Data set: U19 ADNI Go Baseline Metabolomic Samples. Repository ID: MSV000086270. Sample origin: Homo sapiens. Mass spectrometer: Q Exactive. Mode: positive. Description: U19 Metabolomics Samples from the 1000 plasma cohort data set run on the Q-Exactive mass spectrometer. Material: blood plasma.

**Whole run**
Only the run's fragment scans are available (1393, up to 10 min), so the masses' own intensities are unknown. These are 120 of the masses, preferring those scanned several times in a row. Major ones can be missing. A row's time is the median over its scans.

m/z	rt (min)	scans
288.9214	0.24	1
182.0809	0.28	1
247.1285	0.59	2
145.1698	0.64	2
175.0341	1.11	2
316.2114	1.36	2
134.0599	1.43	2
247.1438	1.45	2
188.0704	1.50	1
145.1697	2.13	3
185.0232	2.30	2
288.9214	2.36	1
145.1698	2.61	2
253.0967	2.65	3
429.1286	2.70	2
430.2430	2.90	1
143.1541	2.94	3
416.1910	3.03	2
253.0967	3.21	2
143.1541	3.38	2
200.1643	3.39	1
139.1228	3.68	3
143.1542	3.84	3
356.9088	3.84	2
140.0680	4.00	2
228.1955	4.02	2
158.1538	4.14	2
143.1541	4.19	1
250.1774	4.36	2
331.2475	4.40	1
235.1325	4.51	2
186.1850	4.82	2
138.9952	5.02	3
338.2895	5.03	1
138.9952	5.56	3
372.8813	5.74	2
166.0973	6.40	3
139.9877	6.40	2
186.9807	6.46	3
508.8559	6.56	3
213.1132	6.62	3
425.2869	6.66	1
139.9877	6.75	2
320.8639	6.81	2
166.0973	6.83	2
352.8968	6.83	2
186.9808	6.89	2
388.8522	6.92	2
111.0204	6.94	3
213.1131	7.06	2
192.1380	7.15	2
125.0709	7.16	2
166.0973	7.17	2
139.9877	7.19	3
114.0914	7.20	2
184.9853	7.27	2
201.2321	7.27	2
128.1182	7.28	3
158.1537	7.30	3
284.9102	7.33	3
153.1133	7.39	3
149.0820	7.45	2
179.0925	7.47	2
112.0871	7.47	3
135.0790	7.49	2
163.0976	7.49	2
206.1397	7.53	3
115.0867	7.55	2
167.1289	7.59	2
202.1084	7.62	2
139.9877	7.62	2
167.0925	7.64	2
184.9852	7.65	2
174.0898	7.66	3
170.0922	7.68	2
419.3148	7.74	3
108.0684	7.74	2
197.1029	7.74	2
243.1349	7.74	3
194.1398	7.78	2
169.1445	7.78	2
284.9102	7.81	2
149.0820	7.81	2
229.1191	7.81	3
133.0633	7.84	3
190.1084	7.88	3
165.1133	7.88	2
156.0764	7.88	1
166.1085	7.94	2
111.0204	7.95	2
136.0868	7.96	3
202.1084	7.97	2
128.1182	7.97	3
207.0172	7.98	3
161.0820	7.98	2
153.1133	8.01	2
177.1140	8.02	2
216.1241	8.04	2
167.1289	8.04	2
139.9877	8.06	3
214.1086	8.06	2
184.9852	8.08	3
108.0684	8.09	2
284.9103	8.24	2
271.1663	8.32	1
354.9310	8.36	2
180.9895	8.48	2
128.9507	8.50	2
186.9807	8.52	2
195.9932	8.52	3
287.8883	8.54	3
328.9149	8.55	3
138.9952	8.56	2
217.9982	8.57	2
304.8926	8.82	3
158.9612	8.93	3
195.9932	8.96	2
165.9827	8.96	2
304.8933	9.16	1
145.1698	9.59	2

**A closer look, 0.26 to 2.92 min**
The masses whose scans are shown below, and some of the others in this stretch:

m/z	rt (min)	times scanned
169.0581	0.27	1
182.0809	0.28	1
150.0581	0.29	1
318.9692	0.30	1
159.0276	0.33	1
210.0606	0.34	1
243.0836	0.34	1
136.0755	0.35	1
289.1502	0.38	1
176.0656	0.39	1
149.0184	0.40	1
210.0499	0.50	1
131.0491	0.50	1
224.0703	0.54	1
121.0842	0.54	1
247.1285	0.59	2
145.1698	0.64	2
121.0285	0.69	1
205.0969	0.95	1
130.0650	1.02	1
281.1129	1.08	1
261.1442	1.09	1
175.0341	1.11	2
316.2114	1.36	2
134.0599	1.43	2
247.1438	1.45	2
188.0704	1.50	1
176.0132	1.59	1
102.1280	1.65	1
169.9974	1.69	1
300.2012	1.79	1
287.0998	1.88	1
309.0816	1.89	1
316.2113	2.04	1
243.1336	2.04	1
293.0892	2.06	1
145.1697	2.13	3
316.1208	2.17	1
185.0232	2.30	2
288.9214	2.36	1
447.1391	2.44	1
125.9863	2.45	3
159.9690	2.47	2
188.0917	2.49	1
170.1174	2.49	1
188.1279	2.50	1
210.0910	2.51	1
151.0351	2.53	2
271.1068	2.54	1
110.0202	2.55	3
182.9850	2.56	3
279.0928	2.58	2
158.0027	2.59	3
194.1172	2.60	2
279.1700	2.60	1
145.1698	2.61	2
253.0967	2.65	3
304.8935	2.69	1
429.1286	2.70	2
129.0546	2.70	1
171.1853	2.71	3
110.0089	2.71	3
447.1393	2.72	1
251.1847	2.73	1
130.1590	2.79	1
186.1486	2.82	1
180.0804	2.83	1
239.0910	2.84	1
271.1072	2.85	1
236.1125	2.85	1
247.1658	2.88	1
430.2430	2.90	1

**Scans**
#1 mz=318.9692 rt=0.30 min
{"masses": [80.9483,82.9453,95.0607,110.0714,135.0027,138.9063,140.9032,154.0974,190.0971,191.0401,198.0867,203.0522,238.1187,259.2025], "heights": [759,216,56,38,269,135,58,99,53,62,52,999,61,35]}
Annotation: Neutral losses: C6H12O6 to 138.9063. Fragments with one fitting formula: 95.0607 C5H7N2+. No confident formula. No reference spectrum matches.

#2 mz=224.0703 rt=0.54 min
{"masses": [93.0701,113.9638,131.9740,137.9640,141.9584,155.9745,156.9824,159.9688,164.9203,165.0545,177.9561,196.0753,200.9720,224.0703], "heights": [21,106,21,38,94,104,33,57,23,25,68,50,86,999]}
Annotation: Neutral losses: CO to 196.0753. Fragments with one fitting formula: 93.0701 C7H9+. No confident formula. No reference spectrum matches.

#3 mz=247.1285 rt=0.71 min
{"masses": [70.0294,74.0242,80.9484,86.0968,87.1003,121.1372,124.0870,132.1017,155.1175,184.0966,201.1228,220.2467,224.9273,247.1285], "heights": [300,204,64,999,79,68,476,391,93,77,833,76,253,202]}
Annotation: Ion C10H19N2O5+, likely [M+H]+ of C10H18N2O5; structure open.
Annotated peaks: 70.0294: C3H4NO+ (loss of C7H15NO4); 74.0242: C2H4NO2+ (loss of C8H15NO3); 86.0968: C5H12N+ (loss of C5H7NO5); 132.1017: C6H14NO2+ (loss of C4H5NO3); 155.1175: C8H15N2O+ (loss of C2H4O4); 184.0966: C9H14NO3+ (loss of CH5NO2); 201.1228: C9H17N2O3+ (loss of CH2O2); 247.1285: precursor
Structure candidates for C10H18N2O5 [M+H]+, most likely first: beta-Aspartylleucine, CC(C)CC(NC(=O)CC(N)C(=O)O)C(=O)O 0.43; Asp-Ile, CCC(C)C(NC(=O)C(N)CC(=O)O)C(=O)O 0.03; none of these 0.54

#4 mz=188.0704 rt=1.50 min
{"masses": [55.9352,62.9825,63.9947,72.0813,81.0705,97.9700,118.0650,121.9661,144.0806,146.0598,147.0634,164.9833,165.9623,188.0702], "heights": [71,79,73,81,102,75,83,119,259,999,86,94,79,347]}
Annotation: The ion is C11H10NO2+.
Annotated peaks: 118.0650: C8H8N+ (loss of C3H2O2); 144.0806: C10H10N+ (loss of CO2); 146.0598: C9H8NO+ (loss of C2H2O); 188.0702: precursor

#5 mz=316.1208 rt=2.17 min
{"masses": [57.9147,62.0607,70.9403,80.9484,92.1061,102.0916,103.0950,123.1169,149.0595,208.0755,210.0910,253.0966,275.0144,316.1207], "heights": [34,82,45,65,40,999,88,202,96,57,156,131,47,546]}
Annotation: Tentative composition C14H22NO5S+. Another ion of the same compound would help confirm this.
Annotated peaks: 62.0607: C2H8NO+; 102.0916: C5H12NO+; 123.1169: C9H15+ (loss of C5H7NO5S); 149.0595: C9H9O2+ (loss of C5H13NO3S); 208.0755: C14H10NO+; 210.0910: C14H12NO+; 316.1207: precursor

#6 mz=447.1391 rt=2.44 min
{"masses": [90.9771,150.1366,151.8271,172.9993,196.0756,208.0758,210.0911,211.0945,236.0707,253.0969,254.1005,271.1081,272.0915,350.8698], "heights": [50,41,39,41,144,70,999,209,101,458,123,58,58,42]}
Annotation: Ion C21H23N2O9+, likely [M+H]+ of C21H22N2O9; structure open.
Annotated peaks: 196.0756: C13H10NO+; 208.0758: C14H10NO+; 210.0911: C14H12NO+; 236.0707: C15H10NO2+; 253.0969: C15H13N2O2+ (loss of C6H10O7); 271.1081: C15H15N2O3+ (loss of C6H8O6); 272.0915: C15H14NO4+ (loss of C6H9NO5)
Structure candidates for C21H22N2O9 [M+H]+, most likely first: NC(=O)N1c2ccccc2C(O)C(OC2OC(C(=O)O)C(O)C(O)C2O)c2ccccc21 0.50; none of these 0.50

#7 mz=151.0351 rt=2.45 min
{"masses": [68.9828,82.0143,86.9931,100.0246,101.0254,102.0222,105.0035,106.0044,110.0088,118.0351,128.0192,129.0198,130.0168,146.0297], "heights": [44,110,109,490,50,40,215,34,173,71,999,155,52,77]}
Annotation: Reads as magnesium adduct ion (MgC5H7N2O2+).

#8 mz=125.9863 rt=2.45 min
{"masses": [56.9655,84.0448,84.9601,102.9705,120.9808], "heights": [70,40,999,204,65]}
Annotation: Reads as calcium adduct ion (CaC3H4NO2+).

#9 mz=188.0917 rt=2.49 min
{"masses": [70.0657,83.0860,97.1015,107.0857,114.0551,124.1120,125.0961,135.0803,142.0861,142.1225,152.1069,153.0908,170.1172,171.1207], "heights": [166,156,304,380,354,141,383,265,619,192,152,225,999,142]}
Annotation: Tentative composition C8H14NO4+.

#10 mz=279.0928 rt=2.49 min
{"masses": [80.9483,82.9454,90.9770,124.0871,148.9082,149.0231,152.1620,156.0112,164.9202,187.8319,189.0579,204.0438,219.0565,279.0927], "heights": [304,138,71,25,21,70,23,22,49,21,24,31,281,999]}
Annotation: The ion is C18H16OP+. A better scan would help confirm this.

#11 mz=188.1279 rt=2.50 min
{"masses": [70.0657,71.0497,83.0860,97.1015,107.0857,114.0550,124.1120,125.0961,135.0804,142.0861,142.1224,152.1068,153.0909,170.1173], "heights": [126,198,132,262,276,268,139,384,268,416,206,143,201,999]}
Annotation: The ion is C9H18NO3+.
Annotated peaks: 70.0657: C4H8N+ (loss of C5H10O3); 71.0497: C4H7O+ (loss of C5H11NO2); 83.0860: C6H11+ (loss of C3H7NO3); 97.1015: C7H13+ (loss of C2H5NO3); 107.0857: C8H11+; 114.0550: C5H8NO2+ (loss of C4H10O); 124.1120: C8H14N+ (loss of CH2O2 + H2O); 125.0961: C8H13O+ (loss of CH5NO2); 135.0804: C9H11O+ (loss of 2 H2O + NH3); 142.0861: C7H12NO2+ (loss of C2H6O); 142.1224: C8H16NO+ (loss of CH2O2); 152.1068: C9H14NO+ (loss of 2 H2O); 153.0909: C9H13O2+ (loss of H2O + NH3); 170.1173: C9H16NO2+ (loss of H2O)

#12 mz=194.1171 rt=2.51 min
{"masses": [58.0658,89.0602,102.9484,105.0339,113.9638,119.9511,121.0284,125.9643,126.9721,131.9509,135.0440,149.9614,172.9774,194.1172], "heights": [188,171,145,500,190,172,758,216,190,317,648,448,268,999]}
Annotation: Ion C11H16NO2+, likely [M+H]+ of C11H15NO2; structure open.

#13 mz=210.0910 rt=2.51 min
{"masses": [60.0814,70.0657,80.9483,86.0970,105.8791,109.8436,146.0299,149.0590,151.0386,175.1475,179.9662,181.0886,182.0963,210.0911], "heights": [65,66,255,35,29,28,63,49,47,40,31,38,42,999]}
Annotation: Neutral losses: CO to 182.0963. Fragments with one fitting formula: 86.0970 C5H12N+. No confident formula. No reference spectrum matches.

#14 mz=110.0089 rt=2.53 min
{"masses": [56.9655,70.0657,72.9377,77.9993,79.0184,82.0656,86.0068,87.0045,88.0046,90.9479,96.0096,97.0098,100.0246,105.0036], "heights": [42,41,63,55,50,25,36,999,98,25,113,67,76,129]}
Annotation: Reads as magnesium adduct ion (MgC3H4NO2+).

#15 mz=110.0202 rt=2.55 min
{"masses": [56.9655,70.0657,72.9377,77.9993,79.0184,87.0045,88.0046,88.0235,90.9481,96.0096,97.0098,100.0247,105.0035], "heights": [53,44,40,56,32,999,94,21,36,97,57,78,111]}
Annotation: Likely inorganic or metal-containing ion.

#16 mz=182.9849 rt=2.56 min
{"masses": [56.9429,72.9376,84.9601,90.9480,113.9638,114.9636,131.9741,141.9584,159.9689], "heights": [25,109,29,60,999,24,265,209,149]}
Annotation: Likely inorganic or metal-containing ion.

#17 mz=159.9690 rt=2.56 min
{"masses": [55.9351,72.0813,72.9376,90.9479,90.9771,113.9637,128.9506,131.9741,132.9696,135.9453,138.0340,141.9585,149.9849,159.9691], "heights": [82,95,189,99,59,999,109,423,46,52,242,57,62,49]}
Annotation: Likely inorganic or metal-containing ion.

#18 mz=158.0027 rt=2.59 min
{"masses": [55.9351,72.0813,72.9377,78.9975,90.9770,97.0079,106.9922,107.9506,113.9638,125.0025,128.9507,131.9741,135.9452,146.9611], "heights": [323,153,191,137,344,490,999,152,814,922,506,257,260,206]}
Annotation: No confident formula. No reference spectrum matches.

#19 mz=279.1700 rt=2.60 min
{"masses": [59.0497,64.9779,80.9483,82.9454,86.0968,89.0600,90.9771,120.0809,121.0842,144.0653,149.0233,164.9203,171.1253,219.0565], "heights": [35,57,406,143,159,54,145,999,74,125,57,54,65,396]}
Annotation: Ion C15H23N2O3+, likely [M+H]+ of C15H22N2O3; structure open. Likely class: Carboxylic acids and derivatives.
Annotated peaks: 86.0968: C5H12N+ (loss of C10H11NO3); 120.0809: C8H10N+ (loss of C7H13NO3); 144.0653: C6H10NO3+ (loss of C9H13N); 149.0233: C8H5O3+ (loss of C7H18N2)

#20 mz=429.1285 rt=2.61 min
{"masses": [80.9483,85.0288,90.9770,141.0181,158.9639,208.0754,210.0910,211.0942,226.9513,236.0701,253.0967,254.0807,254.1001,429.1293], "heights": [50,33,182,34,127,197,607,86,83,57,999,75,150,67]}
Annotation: Neutral losses: C6H8O6 to 253.0967. Tentative formulas, best first: C21H21N2O8+ 0.54. If right, neutral C21H20N2O8, [M+H]+. If C21H21N2O8+: peaks explained: 254.0807 C15H12NO3+, 253.0967 C15H13N2O2+, 236.0701 C15H10NO2+, 210.0910 C14H12NO+, 208.0754 C14H10NO+. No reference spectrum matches.

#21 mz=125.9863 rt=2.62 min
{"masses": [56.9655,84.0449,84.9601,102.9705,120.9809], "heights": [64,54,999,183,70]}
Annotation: Reads as calcium adduct ion (CaC3H4NO2+).

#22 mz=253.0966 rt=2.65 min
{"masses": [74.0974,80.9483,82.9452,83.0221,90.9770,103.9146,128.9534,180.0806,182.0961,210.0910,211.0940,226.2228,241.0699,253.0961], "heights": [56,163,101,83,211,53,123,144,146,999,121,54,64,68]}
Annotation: Ion C15H13N2O2+, likely [M+H]+ of C15H12N2O2; structure open.
Annotated peaks: 180.0806: C13H10N+ (loss of C2H3NO2); 182.0961: C13H12N+ (loss of C2HNO2); 210.0910: C14H12NO+ (loss of HNCO); 253.0961: precursor
Structure candidates for C15H12N2O2 [M+H]+, most likely first: Carbamazepine-10,11-epoxide, NC(=O)N1c2ccccc2C2OC2c2ccccc21 0.19; 2-Hydroxycarbamazepine, NC(=O)N1c2ccccc2C=Cc2cc(O)ccc21 0.07; 3-Hydroxycarbamazepine, NC(=O)N1c2ccccc2C=Cc2ccc(O)cc21 0.03; none of these 0.71

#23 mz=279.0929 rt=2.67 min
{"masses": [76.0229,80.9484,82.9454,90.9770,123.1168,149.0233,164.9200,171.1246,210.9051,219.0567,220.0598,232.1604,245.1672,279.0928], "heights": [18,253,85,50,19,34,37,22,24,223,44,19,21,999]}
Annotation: The ion is C18H16OP+. A better scan would help confirm this.

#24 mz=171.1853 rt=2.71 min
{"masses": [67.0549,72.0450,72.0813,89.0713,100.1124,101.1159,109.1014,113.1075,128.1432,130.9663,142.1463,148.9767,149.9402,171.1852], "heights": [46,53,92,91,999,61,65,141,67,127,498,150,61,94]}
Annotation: Ion C10H23N2+, likely [M+H]+ of C10H22N2; structure open.
Annotated peaks: 67.0549: C5H7+; 72.0813: C4H10N+ (loss of C6H13N); 100.1124: C6H14N+ (loss of C4H9N); 113.1075: C6H13N2+ (loss of C4H10); 128.1432: C8H18N+ (loss of C2H5N); 171.1852: precursor
Structure candidates for C10H22N2 [M+H]+, most likely first: N,N,N',N'-tetraethylethene-1,2-diamine, CCN(C=CN(CC)CC)CC 0.17; none of these 0.83

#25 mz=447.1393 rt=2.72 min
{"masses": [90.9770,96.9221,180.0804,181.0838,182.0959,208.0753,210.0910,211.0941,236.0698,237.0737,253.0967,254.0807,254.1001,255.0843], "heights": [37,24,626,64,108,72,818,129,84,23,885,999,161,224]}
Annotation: [M+H]+ of C21H22N2O9; a weak lead is NC(=O)N1c2ccccc2C(O)C(OC2OC(C(=O)O)C(O)C(O)C2O)c2ccccc21 or something close to it.
Annotated peaks: 180.0804: C13H10N+; 182.0959: C13H12N+; 208.0753: C14H10NO+; 210.0910: C14H12NO+; 236.0698: C15H10NO2+; 253.0967: C15H13N2O2+ (loss of C6H10O7); 254.0807: C15H12NO3+ (loss of C6H11NO6)

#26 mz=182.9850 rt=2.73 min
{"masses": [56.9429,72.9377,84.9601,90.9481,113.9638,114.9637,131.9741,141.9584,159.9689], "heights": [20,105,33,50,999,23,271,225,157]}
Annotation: Likely inorganic or metal-containing ion.

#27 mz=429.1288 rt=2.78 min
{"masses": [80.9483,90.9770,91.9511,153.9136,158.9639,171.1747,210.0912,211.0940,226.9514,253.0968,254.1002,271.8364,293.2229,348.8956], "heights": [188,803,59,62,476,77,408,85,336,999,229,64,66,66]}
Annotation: Tentative composition C21H21N2O8+. Another ion of the same compound would help confirm this. Much of the strong signal is not assigned to this ion.

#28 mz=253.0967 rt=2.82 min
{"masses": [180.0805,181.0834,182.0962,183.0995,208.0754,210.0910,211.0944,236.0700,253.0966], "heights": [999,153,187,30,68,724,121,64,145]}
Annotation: Level 2: Carbamazepine-10,11-epoxide | C15H12N2O2 | [M+H]+ | NC(=O)N1c2ccccc2C2OC2c2ccccc21 Ambiguous: 2-Hydroxycarbamazepine (NC(=O)N1c2ccccc2C=Cc2cc(O)ccc21) fits too.
Annotated peaks: 180.0805: C13H10N+ (loss of C2H3NO2); 182.0962: C13H12N+ (loss of C2HNO2); 208.0754: C14H10NO+ (loss of CH3NO); 210.0910: C14H12NO+ (loss of HNCO); 236.0700: C15H10NO2+ (loss of NH3); 253.0966: precursor

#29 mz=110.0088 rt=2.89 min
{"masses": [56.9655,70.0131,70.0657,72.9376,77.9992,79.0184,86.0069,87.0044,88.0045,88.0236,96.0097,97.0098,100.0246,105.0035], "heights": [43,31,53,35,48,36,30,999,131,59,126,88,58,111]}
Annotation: Reads as magnesium adduct ion (MgC3H4NO2+).

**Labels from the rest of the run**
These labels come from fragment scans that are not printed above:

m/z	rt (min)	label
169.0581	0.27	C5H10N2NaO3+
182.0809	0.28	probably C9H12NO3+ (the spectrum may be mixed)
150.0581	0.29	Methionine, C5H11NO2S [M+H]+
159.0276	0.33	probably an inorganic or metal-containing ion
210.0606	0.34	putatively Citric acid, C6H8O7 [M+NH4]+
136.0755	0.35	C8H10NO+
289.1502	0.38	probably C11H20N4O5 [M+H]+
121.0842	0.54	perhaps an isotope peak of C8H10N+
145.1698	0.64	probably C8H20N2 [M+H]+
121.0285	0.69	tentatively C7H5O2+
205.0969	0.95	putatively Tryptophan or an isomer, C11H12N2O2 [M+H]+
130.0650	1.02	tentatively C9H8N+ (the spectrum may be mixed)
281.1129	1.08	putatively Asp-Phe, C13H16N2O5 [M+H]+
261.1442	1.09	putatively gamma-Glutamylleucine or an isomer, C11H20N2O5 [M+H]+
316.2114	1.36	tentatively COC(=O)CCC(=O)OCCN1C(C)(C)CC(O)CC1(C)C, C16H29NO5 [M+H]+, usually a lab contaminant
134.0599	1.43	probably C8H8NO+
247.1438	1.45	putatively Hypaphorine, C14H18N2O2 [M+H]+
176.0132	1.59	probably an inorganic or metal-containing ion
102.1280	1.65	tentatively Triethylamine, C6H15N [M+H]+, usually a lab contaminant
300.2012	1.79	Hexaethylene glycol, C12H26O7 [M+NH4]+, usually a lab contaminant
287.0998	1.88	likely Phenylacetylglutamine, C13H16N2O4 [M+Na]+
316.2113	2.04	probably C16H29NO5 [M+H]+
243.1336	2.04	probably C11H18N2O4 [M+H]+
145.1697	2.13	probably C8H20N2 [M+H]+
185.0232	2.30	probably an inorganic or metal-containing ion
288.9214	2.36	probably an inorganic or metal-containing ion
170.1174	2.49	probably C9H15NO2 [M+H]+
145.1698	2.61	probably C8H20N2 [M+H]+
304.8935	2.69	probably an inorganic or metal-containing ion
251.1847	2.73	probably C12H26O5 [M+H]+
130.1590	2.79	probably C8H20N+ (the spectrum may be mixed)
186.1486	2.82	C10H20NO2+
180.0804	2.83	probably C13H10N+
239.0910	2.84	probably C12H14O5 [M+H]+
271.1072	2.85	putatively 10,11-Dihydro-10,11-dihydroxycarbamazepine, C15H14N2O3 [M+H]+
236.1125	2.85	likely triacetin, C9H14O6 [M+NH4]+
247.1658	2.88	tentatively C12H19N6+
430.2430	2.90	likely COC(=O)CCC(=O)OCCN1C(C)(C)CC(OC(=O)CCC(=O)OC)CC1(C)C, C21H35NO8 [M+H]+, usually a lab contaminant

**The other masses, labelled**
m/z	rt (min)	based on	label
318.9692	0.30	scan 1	not assigned
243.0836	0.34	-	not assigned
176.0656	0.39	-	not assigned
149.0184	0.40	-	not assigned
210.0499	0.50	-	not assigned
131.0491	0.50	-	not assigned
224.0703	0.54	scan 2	not assigned
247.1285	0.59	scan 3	probably C10H18N2O5 [M+H]+
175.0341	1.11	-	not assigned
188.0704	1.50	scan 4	C11H10NO2+
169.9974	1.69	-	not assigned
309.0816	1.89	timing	probably [M+2Na-H]+ of the molecule that gives 287.0998 (likely Phenylacetylglutamine)
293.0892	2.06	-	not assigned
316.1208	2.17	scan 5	tentatively C14H22NO5S+
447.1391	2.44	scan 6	probably C21H22N2O9 [M+H]+
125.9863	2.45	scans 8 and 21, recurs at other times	probably a calcium adduct ion (perhaps background, or a peak's tail)
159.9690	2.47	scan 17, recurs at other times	probably an inorganic or metal-containing ion (perhaps background, or a peak's tail)
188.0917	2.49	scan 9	tentatively C8H14NO4+
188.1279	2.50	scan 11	C9H18NO3+
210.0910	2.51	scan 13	not assigned
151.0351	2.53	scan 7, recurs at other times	probably a magnesium adduct ion (perhaps background, or a peak's tail)
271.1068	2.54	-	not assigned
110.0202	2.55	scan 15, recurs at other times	probably an inorganic or metal-containing ion (perhaps background, or a peak's tail)
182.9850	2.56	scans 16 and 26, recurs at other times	probably an inorganic or metal-containing ion (perhaps background, or a peak's tail)
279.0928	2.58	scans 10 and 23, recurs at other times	probably C18H16OP+ (perhaps background, or a peak's tail)
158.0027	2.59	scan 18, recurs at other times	not assigned (perhaps background, or a peak's tail)
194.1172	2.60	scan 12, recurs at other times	probably C11H15NO2 [M+H]+ (perhaps background, or a peak's tail)
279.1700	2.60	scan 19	probably C15H22N2O3 [M+H]+
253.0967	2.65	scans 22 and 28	putatively Carbamazepine-10,11-epoxide or an isomer, C15H12N2O2 [M+H]+
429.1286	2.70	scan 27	tentatively C21H21N2O8+ (the spectrum may be mixed)
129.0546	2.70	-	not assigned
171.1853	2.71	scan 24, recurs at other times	probably C10H22N2 [M+H]+ (perhaps background, or a peak's tail)
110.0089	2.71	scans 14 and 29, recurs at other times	probably a magnesium adduct ion (perhaps background, or a peak's tail)
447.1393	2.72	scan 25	tentatively NC(=O)N1c2ccccc2C(O)C(OC2OC(C(=O)O)C(O)C(O)C2O)c2ccccc21 or an isomer, C21H22N2O9 [M+H]+

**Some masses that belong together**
- At 1.88 min, 2 masses probably come from one molecule, likely Phenylacetylglutamine (C13H16N2O4): 287.0998 [M+Na]+ and 309.0816 [M+2Na-H]+.